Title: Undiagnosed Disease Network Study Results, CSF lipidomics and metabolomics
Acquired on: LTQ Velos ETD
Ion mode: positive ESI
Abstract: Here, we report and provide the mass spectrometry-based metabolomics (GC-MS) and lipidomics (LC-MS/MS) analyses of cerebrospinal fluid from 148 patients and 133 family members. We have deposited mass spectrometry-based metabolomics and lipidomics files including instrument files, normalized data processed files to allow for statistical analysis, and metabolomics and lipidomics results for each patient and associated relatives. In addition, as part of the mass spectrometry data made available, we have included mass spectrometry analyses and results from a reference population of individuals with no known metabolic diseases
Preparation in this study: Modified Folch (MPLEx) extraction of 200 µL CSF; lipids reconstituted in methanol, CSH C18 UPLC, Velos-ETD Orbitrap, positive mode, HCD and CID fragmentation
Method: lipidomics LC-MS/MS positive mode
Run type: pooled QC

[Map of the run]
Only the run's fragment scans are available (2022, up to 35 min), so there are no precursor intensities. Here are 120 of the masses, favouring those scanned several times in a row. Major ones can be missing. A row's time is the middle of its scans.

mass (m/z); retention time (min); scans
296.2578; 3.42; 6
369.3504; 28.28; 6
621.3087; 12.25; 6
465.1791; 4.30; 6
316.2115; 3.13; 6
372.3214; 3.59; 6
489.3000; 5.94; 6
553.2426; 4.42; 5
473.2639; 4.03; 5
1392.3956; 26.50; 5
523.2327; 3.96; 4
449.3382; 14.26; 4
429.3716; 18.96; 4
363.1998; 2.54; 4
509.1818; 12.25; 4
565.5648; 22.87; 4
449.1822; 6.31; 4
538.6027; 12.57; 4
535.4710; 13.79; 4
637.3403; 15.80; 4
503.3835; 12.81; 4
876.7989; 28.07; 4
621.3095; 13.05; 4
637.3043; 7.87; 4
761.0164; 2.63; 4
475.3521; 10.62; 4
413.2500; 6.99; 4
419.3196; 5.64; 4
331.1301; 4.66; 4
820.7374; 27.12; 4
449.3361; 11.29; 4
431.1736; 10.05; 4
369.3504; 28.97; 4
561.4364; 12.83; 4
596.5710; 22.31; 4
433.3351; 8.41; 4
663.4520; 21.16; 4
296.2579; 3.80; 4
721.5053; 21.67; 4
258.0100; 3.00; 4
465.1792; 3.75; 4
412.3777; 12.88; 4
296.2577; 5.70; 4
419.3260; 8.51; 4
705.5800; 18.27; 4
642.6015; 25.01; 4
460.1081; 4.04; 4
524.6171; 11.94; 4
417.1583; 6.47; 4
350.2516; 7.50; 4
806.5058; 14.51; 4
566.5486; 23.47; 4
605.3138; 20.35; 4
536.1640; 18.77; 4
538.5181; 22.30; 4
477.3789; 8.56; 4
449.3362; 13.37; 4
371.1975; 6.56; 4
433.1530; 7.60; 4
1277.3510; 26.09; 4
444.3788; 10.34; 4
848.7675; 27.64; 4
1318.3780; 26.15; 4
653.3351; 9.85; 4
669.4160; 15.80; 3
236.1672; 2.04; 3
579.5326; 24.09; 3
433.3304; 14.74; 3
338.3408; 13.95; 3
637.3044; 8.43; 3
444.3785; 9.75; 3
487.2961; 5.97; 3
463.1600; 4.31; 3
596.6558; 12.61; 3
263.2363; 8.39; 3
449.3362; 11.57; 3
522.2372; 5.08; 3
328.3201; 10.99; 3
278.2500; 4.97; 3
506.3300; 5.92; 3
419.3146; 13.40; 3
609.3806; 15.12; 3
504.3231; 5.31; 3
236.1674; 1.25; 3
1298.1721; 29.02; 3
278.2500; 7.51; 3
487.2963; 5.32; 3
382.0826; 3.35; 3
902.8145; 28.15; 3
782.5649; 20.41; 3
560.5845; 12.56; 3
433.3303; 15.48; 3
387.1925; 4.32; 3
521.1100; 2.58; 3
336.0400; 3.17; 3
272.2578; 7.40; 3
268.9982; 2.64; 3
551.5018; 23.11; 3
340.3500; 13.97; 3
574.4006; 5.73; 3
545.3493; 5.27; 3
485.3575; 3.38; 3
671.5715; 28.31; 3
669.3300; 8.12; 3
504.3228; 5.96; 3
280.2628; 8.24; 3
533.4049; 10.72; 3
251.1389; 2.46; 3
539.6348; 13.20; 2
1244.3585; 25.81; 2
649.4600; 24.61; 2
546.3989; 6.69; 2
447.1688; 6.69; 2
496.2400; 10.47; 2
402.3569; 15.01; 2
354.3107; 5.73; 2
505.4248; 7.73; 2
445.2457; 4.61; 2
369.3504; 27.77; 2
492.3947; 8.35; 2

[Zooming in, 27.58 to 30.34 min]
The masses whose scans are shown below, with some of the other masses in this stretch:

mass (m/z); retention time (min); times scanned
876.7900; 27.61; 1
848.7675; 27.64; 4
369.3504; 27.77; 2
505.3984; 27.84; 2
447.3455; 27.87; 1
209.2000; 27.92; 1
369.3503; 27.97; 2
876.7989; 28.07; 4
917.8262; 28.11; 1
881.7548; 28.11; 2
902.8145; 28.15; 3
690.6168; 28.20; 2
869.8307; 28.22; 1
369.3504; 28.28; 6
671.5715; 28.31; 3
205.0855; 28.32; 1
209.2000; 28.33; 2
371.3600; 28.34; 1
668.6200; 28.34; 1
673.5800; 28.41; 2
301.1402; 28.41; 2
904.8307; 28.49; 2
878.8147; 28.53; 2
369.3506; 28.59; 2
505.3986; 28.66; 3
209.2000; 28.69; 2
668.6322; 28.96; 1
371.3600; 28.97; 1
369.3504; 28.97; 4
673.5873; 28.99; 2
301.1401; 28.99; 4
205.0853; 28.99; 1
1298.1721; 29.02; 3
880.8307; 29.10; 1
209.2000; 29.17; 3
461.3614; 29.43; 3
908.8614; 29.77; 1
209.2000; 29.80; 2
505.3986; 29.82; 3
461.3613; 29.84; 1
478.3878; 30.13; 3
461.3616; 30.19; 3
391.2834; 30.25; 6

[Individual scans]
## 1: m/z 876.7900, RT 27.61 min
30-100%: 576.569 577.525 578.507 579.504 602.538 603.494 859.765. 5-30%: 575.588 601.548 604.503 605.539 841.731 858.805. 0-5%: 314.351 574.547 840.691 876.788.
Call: Ion formula probably C55H104NO6+. What was isolated is the M+2 isotope of that ion.

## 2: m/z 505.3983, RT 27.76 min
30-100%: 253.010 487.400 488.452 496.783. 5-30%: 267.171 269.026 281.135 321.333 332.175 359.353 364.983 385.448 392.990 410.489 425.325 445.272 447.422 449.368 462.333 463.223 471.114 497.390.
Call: Ion formula probably C30H53N2O4+. A better scan would help confirm this. Much of the strong signal is not assigned to this ion.

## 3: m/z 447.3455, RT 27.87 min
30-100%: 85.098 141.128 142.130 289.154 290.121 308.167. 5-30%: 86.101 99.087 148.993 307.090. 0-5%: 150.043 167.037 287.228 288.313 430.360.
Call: Ion formula probably C28H47O4+. Much of the strong signal is not assigned to this ion.

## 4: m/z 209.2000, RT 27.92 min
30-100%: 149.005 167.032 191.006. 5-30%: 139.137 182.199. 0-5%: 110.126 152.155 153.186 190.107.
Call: Ion formula probably C13H25N2+. A better scan would help confirm this. Much of the strong signal is not assigned to this ion.

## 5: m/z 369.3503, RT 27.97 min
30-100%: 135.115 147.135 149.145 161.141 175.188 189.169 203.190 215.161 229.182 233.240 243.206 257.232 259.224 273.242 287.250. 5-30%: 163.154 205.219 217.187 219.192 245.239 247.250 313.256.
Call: Ion formula probably C27H45+. A better scan would help confirm this. Much of the strong signal is not assigned to this ion.

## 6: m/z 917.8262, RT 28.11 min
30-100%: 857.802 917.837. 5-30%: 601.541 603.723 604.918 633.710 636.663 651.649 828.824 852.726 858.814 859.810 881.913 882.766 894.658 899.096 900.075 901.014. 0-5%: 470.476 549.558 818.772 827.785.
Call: Ion formula probably C57H109N2O6+. Another ion of the same compound would help confirm this.

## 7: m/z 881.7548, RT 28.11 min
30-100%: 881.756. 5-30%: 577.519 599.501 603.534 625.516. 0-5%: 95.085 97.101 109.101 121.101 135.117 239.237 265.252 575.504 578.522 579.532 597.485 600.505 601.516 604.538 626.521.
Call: Ion C55H102NaO6+, likely [M+Na]+ of C55H102O6; structure open. (p = 0.96). Likely class: Glycerolipids.
Annotated peaks:
  881.756: C55H102NaO6+ precursor
  625.516: C39H70NaO4+
  603.534: C39H71O4+
  601.516: C37H70NaO4+
  599.501: C37H68NaO4+
  597.485: C37H66NaO4+
  579.532: C35H72NaO4+
  577.519: C37H69O4+
  575.504: C37H67O4+
  265.252: C18H33O+
  239.237: C16H31O+
  135.117: C10H15+
  109.101: C8H13+
  95.085: C7H11+

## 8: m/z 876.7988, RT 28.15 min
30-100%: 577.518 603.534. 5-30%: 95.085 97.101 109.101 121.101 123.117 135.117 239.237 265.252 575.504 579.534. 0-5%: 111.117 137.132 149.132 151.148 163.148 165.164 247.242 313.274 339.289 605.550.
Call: Elutes with scan 7, and together they fit one molecule, C55H102O6, as [M+Na]+ there and [M+NH4]+ here. triacylglycerol; TG 52:2; C55H102O6; [M+NH4]+.
Annotated peaks:
  603.534: C39H71O4+
  579.534: C37H71O4+
  577.518: C37H69O4+
  575.504: C37H67O4+
  265.252: C18H33O+
  247.242: C18H31+
  239.237: C16H31O+
  135.117: C10H15+
  123.117: C9H15+
  121.101: C9H13+
  109.101: C8H13+
  97.101: C7H13+
  95.085: C7H11+

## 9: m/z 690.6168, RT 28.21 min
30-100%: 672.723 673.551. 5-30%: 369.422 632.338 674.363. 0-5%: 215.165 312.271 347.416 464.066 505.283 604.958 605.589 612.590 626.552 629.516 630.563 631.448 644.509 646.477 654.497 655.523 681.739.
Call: Ion formula probably C47H80NO2+. A better scan would help confirm this.

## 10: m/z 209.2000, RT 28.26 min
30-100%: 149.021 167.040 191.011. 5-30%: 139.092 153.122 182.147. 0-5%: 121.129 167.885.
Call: Ion formula probably C13H25N2+. A better scan would help confirm this. Much of the strong signal is not assigned to this ion.

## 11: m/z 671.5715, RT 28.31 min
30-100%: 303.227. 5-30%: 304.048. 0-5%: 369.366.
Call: Composition C45H76NaO2+; not identified further. A better scan would help confirm this.

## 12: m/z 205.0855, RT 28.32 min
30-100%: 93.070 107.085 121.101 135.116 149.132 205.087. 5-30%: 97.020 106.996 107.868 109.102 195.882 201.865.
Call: Composition C12H13O3+; not identified further.

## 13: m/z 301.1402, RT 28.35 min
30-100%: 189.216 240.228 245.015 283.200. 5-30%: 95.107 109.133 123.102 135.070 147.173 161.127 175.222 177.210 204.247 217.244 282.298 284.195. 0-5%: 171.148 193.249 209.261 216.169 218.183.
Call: Ion formula probably C16H22NaO4+. Another ion of the same compound would help confirm this.

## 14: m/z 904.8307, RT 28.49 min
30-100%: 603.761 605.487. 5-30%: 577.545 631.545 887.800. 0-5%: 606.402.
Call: Ion formula probably C57H110NO6+. A better scan would help confirm this. Much of the strong signal is not assigned to this ion.

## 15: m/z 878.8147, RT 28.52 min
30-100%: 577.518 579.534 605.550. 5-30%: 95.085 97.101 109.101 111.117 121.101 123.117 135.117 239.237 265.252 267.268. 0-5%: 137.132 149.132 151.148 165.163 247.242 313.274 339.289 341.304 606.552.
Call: triacylglycerol; TG 52:1; C55H104O6; [M+NH4]+.
Annotated peaks:
  605.550: C39H73O4+
  579.534: C37H71O4+
  577.518: C37H69O4+
  267.268: C18H35O+
  265.252: C18H33O+
  247.242: C18H31+
  239.237: C16H31O+
  137.132: C10H17+
  135.117: C10H15+
  123.117: C9H15+
  121.101: C9H13+
  111.117: C8H15+
  109.101: C8H13+
  97.101: C7H13+
  95.085: C7H11+

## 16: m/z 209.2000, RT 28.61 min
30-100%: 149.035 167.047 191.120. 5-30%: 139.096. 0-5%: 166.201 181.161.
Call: Ion formula probably C13H25N2+. A better scan would help confirm this. Much of the strong signal is not assigned to this ion.

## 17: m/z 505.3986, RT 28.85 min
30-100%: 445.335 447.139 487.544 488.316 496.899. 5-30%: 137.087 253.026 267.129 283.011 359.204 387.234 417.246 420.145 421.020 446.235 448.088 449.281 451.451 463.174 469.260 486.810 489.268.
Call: Ion formula probably C30H53N2O4+. A better scan would help confirm this. Much of the strong signal is not assigned to this ion.

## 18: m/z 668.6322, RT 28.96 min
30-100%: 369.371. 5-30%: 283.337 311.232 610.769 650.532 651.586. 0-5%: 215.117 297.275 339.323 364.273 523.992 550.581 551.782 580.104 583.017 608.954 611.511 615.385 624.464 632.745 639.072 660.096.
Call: Ion formula probably C45H82NO2+.

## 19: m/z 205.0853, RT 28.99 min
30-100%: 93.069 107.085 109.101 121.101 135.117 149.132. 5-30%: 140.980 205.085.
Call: Composition C12H13O3+; not identified further. (p = 0.97).
Annotated peaks:
  205.085: C12H13O3+ precursor
  121.101: C9H13+ loss of C3O3
  107.085: C8H11+ loss of C4H2O3
  93.069: C7H9+ loss of C5H4O3

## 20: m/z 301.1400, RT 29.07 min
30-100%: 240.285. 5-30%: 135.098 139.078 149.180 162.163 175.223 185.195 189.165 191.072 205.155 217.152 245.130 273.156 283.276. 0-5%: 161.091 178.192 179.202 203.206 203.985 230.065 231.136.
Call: Composition C16H22NaO4+; not identified further. Another ion of the same compound would help confirm this.

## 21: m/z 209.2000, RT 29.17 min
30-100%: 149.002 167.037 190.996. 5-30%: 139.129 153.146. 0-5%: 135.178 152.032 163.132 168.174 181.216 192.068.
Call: Ion formula probably C13H25N2+. A better scan would help confirm this. Much of the strong signal is not assigned to this ion.

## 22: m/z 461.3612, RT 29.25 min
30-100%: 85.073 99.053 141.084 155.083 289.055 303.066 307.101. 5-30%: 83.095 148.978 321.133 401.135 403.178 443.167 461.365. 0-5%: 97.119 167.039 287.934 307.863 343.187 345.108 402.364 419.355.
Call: Ion formula probably C29H49O4+. Another ion of the same compound would help confirm this. Much of the strong signal is not assigned to this ion.

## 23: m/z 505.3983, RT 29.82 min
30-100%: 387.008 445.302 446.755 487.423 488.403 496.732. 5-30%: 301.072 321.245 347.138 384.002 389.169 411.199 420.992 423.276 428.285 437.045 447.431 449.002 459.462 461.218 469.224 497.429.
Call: Ion formula probably C30H53N2O4+. A better scan would help confirm this. Much of the strong signal is not assigned to this ion.

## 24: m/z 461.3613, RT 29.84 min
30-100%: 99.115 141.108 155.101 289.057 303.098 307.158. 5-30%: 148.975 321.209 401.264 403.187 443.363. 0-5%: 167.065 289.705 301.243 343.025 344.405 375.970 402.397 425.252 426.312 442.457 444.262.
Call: Ion formula probably C29H49O4+. Another ion of the same compound would help confirm this. Much of the strong signal is not assigned to this ion.

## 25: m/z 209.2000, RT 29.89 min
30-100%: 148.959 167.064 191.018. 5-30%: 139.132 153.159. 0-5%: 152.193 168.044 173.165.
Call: Ion formula probably C13H25N2+. A better scan would help confirm this. Much of the strong signal is not assigned to this ion.

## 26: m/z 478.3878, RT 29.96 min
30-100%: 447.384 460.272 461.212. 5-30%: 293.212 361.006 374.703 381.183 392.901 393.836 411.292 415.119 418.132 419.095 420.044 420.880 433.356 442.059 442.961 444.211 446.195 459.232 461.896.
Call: Ion formula probably C29H52NO4+. A better scan would help confirm this. Much of the strong signal is not assigned to this ion.

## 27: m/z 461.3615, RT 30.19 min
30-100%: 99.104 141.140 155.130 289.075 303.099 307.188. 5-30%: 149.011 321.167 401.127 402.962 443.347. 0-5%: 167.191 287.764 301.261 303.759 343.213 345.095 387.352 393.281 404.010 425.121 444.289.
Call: Ion formula probably C29H49O4+. Another ion of the same compound would help confirm this. Much of the strong signal is not assigned to this ion.

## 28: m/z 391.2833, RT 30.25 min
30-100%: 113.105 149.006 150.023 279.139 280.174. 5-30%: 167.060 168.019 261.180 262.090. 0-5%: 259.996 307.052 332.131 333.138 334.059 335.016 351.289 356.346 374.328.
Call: Composition C24H39O4+; not identified further. A better scan would help confirm this. Much of the strong signal is not assigned to this ion.

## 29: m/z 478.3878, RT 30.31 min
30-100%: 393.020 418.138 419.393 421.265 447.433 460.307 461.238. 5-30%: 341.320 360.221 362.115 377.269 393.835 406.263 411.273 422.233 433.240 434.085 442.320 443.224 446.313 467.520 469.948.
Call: Ion formula probably C29H52NO4+. Much of the strong signal is not assigned to this ion.

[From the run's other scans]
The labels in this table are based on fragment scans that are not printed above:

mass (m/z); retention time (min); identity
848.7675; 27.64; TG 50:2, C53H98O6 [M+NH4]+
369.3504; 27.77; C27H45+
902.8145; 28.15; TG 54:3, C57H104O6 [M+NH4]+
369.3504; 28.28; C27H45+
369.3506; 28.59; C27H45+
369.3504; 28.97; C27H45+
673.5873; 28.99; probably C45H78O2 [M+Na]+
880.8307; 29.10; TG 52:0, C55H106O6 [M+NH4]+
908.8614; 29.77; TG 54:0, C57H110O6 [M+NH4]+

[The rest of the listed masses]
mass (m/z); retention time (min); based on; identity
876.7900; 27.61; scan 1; perhaps an isotope peak of C55H104NO6+
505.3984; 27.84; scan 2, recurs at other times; tentatively C30H53N2O4+ (the spectrum may be mixed) (perhaps background, or a peak's tail)
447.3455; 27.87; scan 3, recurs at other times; tentatively C28H47O4+ (the spectrum may be mixed) (perhaps background, or a peak's tail)
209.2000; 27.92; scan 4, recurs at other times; tentatively C13H25N2+ (the spectrum may be mixed) (perhaps background, or a peak's tail)
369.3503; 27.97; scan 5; tentatively C27H45+ (the spectrum may be mixed)
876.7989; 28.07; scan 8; TG 52:2, C55H102O6 [M+NH4]+
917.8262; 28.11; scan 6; tentatively C57H109N2O6+
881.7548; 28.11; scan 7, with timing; probably [M+Na]+ of the molecule that gives 876.7989 (TG 52:2)
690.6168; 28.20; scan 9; tentatively C47H80NO2+
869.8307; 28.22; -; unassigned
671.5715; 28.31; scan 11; probably C45H76NaO2+
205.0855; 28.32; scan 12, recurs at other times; probably C12H13O3+ (perhaps background, or a peak's tail)
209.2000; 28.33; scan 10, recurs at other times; tentatively C13H25N2+ (the spectrum may be mixed) (perhaps background, or a peak's tail)
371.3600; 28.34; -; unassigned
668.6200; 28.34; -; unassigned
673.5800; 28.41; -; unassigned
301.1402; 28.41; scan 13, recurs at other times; tentatively C16H22NaO4+ (perhaps background, or a peak's tail)
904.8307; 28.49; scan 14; tentatively C57H110NO6+ (the spectrum may be mixed)
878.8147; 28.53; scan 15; TG 52:1, C55H104O6 [M+NH4]+
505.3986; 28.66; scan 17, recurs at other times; tentatively C30H53N2O4+ (the spectrum may be mixed) (perhaps background, or a peak's tail)
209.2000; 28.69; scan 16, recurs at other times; tentatively C13H25N2+ (the spectrum may be mixed) (perhaps background, or a peak's tail)
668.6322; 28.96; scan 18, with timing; probably [M+NH4]+ of the molecule that gives 673.5873 (C45H78O2)
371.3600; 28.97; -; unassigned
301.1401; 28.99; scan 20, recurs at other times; probably C16H22NaO4+ (perhaps background, or a peak's tail)
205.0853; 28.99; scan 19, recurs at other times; C12H13O3+ (perhaps background, or a peak's tail)
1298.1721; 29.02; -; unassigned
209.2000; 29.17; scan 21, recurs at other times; tentatively C13H25N2+ (the spectrum may be mixed) (perhaps background, or a peak's tail)
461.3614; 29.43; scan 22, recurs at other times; tentatively C29H49O4+ (the spectrum may be mixed) (perhaps background, or a peak's tail)
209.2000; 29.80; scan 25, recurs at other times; tentatively C13H25N2+ (the spectrum may be mixed) (perhaps background, or a peak's tail)
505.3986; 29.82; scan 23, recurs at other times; tentatively C30H53N2O4+ (the spectrum may be mixed) (perhaps background, or a peak's tail)
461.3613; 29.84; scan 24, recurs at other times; tentatively C29H49O4+ (the spectrum may be mixed) (perhaps background, or a peak's tail)
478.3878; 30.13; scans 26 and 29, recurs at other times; tentatively C29H52NO4+ (the spectrum may be mixed) (perhaps background, or a peak's tail)
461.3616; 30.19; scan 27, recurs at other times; tentatively C29H49O4+ (the spectrum may be mixed) (perhaps background, or a peak's tail)
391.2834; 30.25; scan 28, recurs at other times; probably C24H39O4+ (the spectrum may be mixed) (perhaps background, or a peak's tail)

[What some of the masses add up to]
- At 28.07 min, 2 masses probably come from one molecule, TG 52:2 (C55H102O6): 876.7989 [M+NH4]+ and 881.7548 [M+Na]+.
- At 28.99 min, 2 masses probably come from one molecule, C45H78O2: 673.5873 [M+Na]+ and 668.6322 [M+NH4]+.